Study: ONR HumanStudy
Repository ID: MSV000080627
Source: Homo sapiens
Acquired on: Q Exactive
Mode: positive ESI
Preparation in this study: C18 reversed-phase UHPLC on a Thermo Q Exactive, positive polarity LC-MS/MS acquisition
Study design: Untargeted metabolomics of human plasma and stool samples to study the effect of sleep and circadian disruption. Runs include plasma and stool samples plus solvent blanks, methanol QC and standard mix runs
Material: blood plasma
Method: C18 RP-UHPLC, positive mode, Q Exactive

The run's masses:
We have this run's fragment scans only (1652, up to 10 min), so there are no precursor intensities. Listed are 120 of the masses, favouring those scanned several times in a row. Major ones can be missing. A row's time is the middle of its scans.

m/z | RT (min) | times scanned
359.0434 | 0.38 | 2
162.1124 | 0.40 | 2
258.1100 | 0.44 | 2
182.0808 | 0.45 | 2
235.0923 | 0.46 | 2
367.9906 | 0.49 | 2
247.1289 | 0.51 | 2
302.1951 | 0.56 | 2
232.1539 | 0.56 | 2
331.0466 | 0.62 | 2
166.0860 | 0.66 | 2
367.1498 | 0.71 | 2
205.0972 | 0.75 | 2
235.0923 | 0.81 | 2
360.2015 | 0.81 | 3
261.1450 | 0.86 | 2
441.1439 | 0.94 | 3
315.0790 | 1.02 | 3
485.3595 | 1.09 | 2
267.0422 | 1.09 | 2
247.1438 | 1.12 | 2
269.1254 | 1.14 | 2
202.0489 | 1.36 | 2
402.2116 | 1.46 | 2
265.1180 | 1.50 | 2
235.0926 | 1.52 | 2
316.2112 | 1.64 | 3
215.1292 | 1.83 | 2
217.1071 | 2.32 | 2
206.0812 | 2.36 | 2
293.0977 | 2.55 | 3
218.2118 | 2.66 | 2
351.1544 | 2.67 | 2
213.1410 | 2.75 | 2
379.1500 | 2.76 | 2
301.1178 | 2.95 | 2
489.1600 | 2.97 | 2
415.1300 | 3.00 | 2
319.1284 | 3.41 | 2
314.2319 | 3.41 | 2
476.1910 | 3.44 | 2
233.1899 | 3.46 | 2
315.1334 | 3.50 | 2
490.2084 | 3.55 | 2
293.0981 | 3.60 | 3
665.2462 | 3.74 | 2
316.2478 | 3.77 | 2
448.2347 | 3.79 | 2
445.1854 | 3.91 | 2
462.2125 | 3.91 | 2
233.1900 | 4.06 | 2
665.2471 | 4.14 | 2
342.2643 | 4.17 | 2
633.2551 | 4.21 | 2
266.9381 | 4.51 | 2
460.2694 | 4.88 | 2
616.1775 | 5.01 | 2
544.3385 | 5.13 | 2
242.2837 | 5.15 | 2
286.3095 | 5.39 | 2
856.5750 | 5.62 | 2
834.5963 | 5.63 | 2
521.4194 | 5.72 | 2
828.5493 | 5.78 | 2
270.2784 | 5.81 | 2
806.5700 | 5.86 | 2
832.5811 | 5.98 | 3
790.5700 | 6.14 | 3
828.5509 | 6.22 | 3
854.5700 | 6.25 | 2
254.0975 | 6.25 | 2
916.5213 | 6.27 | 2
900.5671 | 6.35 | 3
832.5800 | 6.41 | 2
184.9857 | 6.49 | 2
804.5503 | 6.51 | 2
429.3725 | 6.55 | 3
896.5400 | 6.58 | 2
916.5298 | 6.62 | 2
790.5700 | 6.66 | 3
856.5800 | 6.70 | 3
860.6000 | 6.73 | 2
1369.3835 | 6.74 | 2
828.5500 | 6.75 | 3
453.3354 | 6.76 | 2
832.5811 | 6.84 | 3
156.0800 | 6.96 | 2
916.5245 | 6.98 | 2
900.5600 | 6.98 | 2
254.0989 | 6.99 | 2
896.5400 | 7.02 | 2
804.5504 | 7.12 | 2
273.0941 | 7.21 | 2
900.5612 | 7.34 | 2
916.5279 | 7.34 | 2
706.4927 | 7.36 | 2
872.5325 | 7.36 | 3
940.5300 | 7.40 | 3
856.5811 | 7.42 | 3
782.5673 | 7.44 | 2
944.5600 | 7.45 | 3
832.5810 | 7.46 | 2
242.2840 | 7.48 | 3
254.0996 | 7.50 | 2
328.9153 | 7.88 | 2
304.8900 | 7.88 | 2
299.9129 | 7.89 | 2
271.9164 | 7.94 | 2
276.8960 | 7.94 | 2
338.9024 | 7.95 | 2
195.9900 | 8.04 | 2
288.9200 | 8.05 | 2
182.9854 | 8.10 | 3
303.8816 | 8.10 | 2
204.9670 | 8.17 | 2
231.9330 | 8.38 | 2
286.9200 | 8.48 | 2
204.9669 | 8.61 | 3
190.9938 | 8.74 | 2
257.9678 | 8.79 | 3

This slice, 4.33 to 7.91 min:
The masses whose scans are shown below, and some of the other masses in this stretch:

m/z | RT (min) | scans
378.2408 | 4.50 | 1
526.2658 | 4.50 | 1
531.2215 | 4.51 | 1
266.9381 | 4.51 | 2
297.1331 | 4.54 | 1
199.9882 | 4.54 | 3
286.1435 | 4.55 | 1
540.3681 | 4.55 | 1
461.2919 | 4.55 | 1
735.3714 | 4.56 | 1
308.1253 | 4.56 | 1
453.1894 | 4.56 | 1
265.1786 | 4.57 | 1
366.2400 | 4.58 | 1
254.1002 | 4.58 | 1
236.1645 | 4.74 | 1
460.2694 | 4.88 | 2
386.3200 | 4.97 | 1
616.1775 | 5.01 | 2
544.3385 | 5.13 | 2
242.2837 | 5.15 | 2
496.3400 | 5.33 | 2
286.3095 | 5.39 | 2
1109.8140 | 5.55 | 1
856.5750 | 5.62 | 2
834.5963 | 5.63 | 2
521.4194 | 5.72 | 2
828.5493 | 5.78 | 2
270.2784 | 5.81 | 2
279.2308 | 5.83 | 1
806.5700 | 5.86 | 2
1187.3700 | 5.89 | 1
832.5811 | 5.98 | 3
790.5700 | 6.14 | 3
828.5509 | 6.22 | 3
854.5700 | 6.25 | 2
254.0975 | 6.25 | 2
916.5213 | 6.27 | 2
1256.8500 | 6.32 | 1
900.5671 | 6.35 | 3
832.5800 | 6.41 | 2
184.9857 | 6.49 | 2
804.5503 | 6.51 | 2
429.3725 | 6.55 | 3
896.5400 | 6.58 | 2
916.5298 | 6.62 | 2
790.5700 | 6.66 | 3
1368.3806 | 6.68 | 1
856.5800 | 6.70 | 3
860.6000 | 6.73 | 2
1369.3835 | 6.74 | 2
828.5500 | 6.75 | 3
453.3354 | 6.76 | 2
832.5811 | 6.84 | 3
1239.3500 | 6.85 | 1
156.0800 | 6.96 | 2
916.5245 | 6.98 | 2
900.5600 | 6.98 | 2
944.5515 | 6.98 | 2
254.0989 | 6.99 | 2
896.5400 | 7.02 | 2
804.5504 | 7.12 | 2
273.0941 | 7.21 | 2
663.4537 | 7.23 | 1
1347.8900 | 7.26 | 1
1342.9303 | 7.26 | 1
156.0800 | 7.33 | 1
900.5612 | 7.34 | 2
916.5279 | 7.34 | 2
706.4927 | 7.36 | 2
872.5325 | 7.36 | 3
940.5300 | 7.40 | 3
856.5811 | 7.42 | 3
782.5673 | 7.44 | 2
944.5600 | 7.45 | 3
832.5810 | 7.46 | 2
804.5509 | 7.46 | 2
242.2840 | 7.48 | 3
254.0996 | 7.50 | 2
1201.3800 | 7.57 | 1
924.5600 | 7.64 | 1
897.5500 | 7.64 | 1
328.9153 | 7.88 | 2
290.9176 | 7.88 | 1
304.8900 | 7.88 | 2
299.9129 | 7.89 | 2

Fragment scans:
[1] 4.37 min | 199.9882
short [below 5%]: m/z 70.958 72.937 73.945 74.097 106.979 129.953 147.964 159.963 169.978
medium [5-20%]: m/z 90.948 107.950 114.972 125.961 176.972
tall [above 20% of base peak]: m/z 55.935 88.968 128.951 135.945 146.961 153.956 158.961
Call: Likely inorganic or metal-containing ion. (p = 0.80)

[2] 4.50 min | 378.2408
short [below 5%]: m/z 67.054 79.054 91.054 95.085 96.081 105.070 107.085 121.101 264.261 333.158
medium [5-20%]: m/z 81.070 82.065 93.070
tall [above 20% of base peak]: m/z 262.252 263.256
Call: Ion formula C18H37NO5P+; adduct and structure open.

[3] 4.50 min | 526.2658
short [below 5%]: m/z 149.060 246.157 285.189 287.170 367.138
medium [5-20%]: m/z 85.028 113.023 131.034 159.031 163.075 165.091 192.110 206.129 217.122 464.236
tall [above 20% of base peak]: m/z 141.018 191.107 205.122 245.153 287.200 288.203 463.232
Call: Likely formula C26H36O10 ([M+NH4]+, ion C26H40NO10+). (p = 0.88). Likely class: Prenol lipids.
Peak assignments:
- 85.028 = C4H5O2+
- 113.023 = C5H5O3+
- 131.034 = C5H7O4+
- 141.018 = C6H5O4+
- 149.060 = C9H9O2+
- 163.075 = C10H11O2+
- 165.091 = C10H13O2+
- 191.107 = C12H15O2+
- 205.122 = C13H17O2+
- 217.122 = C14H17O2+
- 245.153 = C16H21O2+
- 287.200 = C19H27O2+
- 367.138 = C18H23O8+
- 463.232 = C25H35O8+ loss of CH5NO2

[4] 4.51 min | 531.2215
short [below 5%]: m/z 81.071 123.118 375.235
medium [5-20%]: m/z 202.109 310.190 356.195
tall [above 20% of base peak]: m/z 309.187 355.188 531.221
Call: Appears at about the same time as scan 3, and together they fit one molecule, C26H36O10, as [M+NH4]+ there and [M+Na]+ here. That would make the ion C26H36NaO10+.
Peak assignments:
- 81.071 = C6H9+
- 355.188 = C20H28NaO4+
- 356.195 = C20H29NaO4+•
- 531.221 = C26H36NaO10+ precursor

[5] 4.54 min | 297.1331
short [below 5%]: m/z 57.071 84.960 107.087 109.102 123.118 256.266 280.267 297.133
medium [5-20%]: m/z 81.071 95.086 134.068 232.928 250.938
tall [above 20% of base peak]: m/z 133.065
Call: Likely formula C15H20O6 ([M+H]+, ion C15H21O6+). (p = 0.84).
Peak assignments:
- 81.071 = C6H9+
- 95.086 = C7H11+
- 133.065 = C9H9O+
- 297.133 = C15H21O6+ precursor

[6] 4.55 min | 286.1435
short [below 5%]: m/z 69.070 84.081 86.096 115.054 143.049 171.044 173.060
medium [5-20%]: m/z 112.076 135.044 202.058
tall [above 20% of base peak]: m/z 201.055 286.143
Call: [M+H]+, C17H19NO3, C1CCCCN1C(=O)C=CC=Cc1ccc2c(c1)OCO2, Piperine [level 2].
Peak assignments:
- 69.070 = C5H9+
- 84.081 = C5H10N+ tetrahydropyridinium (piperidine type)
- 86.096 = C5H12N+
- 112.076 = C6H10NO+
- 115.054 = C9H7+
- 135.044 = C8H7O2+
- 143.049 = C10H7O+
- 171.044 = C11H7O2+
- 173.060 = C11H9O2+
- 201.055 = C12H9O3+ loss of C5H11N
- 286.143 = C17H20NO3+ precursor

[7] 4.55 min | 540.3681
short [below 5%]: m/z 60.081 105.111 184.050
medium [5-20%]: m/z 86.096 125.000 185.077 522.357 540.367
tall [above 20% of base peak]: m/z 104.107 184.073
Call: Likely formula C26H54NO8P ([M+H]+, ion C26H55NO8P+). (p = 0.94).
Peak assignments:
- 60.081 = C3H10N+
- 86.096 = C5H12N+
- 104.107 = C5H14NO+
- 125.000 = C2H6O4P+
- 184.073 = C5H15NO4P+
- 522.357 = C26H53NO7P+ loss of H2O
- 540.367 = C26H55NO8P+ precursor

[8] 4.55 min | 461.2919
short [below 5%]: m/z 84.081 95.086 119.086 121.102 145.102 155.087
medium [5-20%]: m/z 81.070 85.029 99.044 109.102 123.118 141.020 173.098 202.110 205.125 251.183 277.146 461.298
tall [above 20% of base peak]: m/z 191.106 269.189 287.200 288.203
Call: Likely formula C27H40O6 ([M+H]+, ion C27H41O6+). A better scan would help confirm this. (p = 0.73).
Peak assignments:
- 81.070 = C6H9+
- 85.029 = C4H5O2+
- 95.086 = C7H11+
- 99.044 = C5H7O2+
- 119.086 = C9H11+
- 145.102 = C11H13+
- 191.106 = C12H15O2+
- 269.189 = C19H25O+
- 287.200 = C19H27O2+

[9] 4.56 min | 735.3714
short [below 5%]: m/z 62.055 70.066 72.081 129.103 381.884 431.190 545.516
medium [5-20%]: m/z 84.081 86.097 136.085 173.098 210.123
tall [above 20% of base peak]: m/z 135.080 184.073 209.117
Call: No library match. Formula: undetermined. Low-mass fragments fit 86.097 C5H12N+, 84.081 C5H10N+.

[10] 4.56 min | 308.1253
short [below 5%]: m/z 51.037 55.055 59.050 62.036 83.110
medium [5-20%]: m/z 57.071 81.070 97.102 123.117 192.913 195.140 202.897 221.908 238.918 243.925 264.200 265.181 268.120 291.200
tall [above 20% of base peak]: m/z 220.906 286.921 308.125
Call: Appears at about the same time as scan 6, and the two masses fit one molecule, C17H19NO3, as [M+H]+ there and [M+Na]+ here. The ion is then C17H19NNaO3+.

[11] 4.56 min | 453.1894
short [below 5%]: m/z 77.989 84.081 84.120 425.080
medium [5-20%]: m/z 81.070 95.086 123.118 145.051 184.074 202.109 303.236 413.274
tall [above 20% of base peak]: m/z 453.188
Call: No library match. Formula: undetermined. Low-mass fragments fit 95.086 C7H11+, 84.081 C5H10N+, 81.070 C6H9+.

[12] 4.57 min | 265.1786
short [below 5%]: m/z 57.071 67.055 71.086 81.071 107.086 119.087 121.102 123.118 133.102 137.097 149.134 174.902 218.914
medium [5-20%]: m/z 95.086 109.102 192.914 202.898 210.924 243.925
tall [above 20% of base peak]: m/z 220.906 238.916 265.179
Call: Tentative composition C16H25O3+. This spectrum alone may not be enough to confirm it. Much of the strong signal is not assigned to this ion.

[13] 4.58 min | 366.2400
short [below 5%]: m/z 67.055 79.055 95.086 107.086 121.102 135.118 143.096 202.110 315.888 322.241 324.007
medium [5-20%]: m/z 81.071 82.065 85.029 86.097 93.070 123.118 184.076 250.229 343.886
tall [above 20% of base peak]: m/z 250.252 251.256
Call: Likely formula C17H36NO5P ([M+H]+, ion C17H37NO5P+).

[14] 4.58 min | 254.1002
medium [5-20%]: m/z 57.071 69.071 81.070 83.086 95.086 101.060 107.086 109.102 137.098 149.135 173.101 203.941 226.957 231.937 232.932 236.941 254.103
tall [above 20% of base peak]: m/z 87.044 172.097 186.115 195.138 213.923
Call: [M+Na]+ of C10H17NO5; best candidate, uncertain: 2-[acetyl(2-acetyloxyethyl)amino]ethyl acetate, CC(=O)OCCN(CCOC(C)=O)C(C)=O.

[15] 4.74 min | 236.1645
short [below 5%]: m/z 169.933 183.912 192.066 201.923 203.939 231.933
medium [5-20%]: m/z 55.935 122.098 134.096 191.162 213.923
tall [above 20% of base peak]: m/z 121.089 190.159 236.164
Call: Likely formula C14H21NO2 ([M+H]+, ion C14H22NO2+). (p = 0.93). Likely class: Carboxylic acids and derivatives. A better scan would help confirm this.
Peak assignments:
- 121.089 = C8H11N+•
- 134.096 = C9H12N+
- 190.159 = C13H20N+ loss of CH2O2
- 236.164 = C14H22NO2+ precursor
Structure candidates for C14H21NO2 [M+H]+, most likely first:
- 2-(2,6-dimethylanilino)-4-methylpentanoic acid, Cc1cccc(C)c1NC(CC(C)C)C(=O)O: 0.16
- 2-(3,5-dimethylanilino)-4-methylpentanoic acid, Cc1cc(C)cc(NC(CC(C)C)C(=O)O)c1: 0.13
- none of these: 0.71

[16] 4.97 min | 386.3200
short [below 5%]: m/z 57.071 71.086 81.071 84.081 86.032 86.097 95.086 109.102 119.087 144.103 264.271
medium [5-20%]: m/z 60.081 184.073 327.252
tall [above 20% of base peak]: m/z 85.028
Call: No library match. Formula: undetermined. Low-mass fragments fit 85.028 C4H5O2+, 60.081 C3H10N+.

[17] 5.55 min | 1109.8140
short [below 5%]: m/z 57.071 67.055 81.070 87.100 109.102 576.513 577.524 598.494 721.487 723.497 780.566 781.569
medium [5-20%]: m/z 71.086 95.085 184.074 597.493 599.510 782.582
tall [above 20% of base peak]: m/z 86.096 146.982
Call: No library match. Formula: undetermined. Low-mass fragments fit 95.085 C7H11+, 86.096 C5H12N+, 71.086 C5H11+.

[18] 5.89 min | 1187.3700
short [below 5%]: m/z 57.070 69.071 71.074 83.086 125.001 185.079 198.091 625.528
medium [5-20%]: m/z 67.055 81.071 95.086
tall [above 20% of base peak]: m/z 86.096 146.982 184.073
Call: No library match. Formula: undetermined. Low-mass fragments fit 86.096 C5H12N+, 81.071 C6H9+, 67.055 C5H7+.

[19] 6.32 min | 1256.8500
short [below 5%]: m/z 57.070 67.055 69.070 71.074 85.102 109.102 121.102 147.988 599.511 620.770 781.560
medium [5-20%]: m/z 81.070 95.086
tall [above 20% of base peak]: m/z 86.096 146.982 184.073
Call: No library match. Formula: undetermined. Low-mass fragments fit 95.086 C7H11+, 86.096 C5H12N+, 81.070 C6H9+.

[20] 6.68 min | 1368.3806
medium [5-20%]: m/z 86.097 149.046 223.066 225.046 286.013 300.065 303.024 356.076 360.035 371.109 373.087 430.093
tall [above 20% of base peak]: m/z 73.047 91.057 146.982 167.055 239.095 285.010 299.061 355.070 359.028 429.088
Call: Likely siloxane background ion. (p = 0.95)

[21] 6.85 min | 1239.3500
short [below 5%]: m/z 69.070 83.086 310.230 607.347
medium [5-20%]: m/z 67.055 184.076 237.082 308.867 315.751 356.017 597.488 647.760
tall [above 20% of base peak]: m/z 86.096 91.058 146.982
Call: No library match. Formula: undetermined. Low-mass fragments fit 86.096 C5H12N+, 67.055 C5H7+.

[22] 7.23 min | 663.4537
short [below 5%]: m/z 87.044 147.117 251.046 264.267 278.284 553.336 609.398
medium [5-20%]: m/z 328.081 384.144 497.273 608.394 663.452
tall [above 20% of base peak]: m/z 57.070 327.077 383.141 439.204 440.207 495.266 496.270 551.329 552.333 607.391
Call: Putatively Tris(2,4-di-tert-butylphenyl)phosphate (C42H63O4P, [M+H]+): CC(C)(C)c1ccc(OP(=O)(Oc2ccc(C(C)(C)C)cc2C(C)(C)C)Oc2ccc(C(C)(C)C)cc2C(C)(C)C)c(C(C)(C)C)c1.
Peak assignments:
- 327.077 = C18H16O4P+
- 383.141 = C22H24O4P+
- 439.204 = C26H32O4P+
- 495.266 = C30H40O4P+
- 551.329 = C34H48O4P+
- 607.391 = C38H56O4P+ loss of C4H8
- 663.452 = C42H64O4P+ precursor

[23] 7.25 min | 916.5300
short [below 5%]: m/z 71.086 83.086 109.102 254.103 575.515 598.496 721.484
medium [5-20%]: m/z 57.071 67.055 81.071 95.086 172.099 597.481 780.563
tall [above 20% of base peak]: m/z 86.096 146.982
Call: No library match. Formula: undetermined. Low-mass fragments fit 95.086 C7H11+, 86.096 C5H12N+, 81.071 C6H9+, 67.055 C5H7+, 57.071 C4H9+.

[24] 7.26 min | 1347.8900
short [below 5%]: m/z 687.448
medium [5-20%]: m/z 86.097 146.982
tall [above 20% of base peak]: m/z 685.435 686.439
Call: Tentative composition C84H126NaO8P2+. This ion alone may not settle the call. Much of the strong signal is not assigned to this ion.

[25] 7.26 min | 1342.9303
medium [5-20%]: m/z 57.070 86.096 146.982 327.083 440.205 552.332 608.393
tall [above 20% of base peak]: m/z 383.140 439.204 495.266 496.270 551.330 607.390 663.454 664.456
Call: Appears at about the same time as scan 22, and together they fit one molecule, C42H63O4P, as [M+H]+ there and [2M+NH4]+ here. So this ion is probably C84H130NO8P2+.

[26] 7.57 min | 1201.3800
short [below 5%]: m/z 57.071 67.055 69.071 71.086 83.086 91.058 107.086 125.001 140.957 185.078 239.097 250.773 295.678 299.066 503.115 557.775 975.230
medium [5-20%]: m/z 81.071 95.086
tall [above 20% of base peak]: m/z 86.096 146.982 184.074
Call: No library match. Formula: undetermined. Low-mass fragments fit 95.086 C7H11+, 86.096 C5H12N+, 81.071 C6H9+.

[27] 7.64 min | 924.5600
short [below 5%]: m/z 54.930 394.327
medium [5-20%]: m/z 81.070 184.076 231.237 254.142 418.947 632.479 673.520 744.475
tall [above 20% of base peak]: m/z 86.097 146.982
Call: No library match. Formula: undetermined. Low-mass fragments fit 86.097 C5H12N+, 81.070 C6H9+.

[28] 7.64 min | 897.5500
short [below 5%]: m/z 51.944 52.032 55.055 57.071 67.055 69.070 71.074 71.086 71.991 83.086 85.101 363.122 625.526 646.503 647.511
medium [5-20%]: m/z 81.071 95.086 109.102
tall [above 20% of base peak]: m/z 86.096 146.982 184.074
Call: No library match. Formula: undetermined. Low-mass fragments fit 109.102 C8H13+, 95.086 C7H11+, 86.096 C5H12N+, 81.071 C6H9+.

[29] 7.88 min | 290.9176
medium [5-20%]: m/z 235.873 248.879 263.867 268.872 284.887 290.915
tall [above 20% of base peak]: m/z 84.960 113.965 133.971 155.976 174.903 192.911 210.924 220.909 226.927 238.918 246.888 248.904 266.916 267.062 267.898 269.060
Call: Likely inorganic or metal-containing ion. (p = 0.80)

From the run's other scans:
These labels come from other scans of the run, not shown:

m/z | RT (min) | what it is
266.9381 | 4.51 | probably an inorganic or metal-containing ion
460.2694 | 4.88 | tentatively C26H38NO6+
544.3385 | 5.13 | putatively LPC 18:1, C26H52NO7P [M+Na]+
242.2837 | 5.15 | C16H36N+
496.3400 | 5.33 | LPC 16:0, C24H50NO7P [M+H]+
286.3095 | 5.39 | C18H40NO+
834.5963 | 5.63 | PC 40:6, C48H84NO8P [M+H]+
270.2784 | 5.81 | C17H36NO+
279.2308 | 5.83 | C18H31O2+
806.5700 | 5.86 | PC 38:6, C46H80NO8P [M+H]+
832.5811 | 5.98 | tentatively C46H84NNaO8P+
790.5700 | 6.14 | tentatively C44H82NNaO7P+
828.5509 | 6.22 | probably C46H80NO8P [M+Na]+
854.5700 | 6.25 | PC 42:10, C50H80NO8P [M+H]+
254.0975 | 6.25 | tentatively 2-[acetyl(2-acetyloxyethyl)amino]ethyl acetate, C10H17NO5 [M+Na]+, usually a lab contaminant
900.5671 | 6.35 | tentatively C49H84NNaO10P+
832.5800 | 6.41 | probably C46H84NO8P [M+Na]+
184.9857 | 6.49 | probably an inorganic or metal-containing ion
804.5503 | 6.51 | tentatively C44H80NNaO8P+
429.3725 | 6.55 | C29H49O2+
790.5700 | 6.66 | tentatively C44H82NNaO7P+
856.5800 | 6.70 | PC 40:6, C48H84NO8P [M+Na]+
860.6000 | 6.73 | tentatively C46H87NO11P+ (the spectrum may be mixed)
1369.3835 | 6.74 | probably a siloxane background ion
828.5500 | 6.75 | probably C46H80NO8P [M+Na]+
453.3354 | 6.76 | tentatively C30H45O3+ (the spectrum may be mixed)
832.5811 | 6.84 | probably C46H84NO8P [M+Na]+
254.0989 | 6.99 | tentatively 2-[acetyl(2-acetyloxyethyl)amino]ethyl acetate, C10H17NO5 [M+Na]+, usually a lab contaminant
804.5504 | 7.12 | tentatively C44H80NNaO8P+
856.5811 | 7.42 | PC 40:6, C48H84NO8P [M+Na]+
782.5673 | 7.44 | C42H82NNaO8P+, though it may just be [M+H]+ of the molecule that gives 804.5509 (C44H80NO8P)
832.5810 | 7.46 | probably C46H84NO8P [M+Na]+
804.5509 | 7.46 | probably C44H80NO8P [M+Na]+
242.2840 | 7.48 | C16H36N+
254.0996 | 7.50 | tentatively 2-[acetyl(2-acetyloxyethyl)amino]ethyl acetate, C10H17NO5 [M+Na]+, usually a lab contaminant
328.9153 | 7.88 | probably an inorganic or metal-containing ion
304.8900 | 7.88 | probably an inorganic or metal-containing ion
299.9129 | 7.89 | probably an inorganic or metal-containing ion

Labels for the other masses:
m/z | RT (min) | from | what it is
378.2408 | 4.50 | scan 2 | probably C18H37NO5P+
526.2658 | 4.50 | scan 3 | probably C26H36O10 [M+NH4]+
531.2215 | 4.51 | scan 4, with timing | probably [M+Na]+ of the molecule that gives 526.2658 (C26H36O10)
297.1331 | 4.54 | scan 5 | probably C15H20O6 [M+H]+
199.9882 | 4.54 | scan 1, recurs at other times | probably an inorganic or metal-containing ion (perhaps background, or a peak's tail)
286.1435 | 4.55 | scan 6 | putatively Piperine, C17H19NO3 [M+H]+
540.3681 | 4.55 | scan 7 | probably C26H54NO8P [M+H]+
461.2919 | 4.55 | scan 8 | probably C27H40O6 [M+H]+
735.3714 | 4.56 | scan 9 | unknown
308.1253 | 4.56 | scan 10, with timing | probably [M+Na]+ of the molecule that gives 286.1435 (putatively Piperine)
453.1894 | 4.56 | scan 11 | unknown
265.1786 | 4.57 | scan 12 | tentatively C16H25O3+ (the spectrum may be mixed)
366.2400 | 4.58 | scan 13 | probably C17H36NO5P [M+H]+
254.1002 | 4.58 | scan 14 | tentatively 2-[acetyl(2-acetyloxyethyl)amino]ethyl acetate, C10H17NO5 [M+Na]+, usually a lab contaminant
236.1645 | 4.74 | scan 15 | probably C14H21NO2 [M+H]+
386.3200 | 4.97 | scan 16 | unknown
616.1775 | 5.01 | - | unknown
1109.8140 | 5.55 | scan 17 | unknown
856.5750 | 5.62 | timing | probably [M+Na]+ of the molecule that gives 834.5963 (PC 40:6)
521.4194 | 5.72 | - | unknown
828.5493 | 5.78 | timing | probably [M+Na]+ of the molecule that gives 806.5700 (PC 38:6)
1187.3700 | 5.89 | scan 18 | unknown
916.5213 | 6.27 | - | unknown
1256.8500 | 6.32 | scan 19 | unknown
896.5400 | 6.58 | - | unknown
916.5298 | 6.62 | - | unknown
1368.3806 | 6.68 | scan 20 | probably a siloxane background ion
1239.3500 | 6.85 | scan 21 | unknown
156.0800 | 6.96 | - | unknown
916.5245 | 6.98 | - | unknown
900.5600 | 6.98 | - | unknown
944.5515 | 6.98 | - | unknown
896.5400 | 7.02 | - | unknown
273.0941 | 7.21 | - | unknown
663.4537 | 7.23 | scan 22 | putatively Tris(2,4-di-tert-butylphenyl)phosphate, C42H63O4P [M+H]+, usually a lab contaminant
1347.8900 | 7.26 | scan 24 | tentatively C84H126NaO8P2+ (the spectrum may be mixed)
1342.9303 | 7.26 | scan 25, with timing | probably [2M+NH4]+ of the molecule that gives 663.4537 (putatively Tris(2,4-di-tert-butylphenyl)phosphate), usually a lab contaminant
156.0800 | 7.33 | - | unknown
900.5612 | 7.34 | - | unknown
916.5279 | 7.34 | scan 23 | unknown
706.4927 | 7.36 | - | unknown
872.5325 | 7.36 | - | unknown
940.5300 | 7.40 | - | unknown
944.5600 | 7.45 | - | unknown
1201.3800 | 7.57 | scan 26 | unknown
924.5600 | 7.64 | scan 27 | unknown
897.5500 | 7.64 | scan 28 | unknown
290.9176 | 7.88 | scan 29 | probably an inorganic or metal-containing ion

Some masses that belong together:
- At 4.50 min, 2 masses probably come from one molecule, C26H36O10: 526.2658 [M+NH4]+ and 531.2215 [M+Na]+.
- At 4.55 min, 2 masses probably come from one molecule, putatively Piperine (C17H19NO3): 286.1435 [M+H]+ and 308.1253 [M+Na]+.
- At 5.63 min, 2 masses probably come from one molecule, PC 40:6 (C48H84NO8P): 834.5963 [M+H]+ and 856.5750 [M+Na]+.
- At 5.86 min, 2 masses probably come from one molecule, PC 38:6 (C46H80NO8P): 806.5700 [M+H]+ and 828.5493 [M+Na]+.
- At 7.23 min, 2 masses probably come from one molecule, putatively Tris(2,4-di-tert-butylphenyl)phosphate (C42H63O4P), usually a lab contaminant: 663.4537 [M+H]+ and 1342.9303 [2M+NH4]+.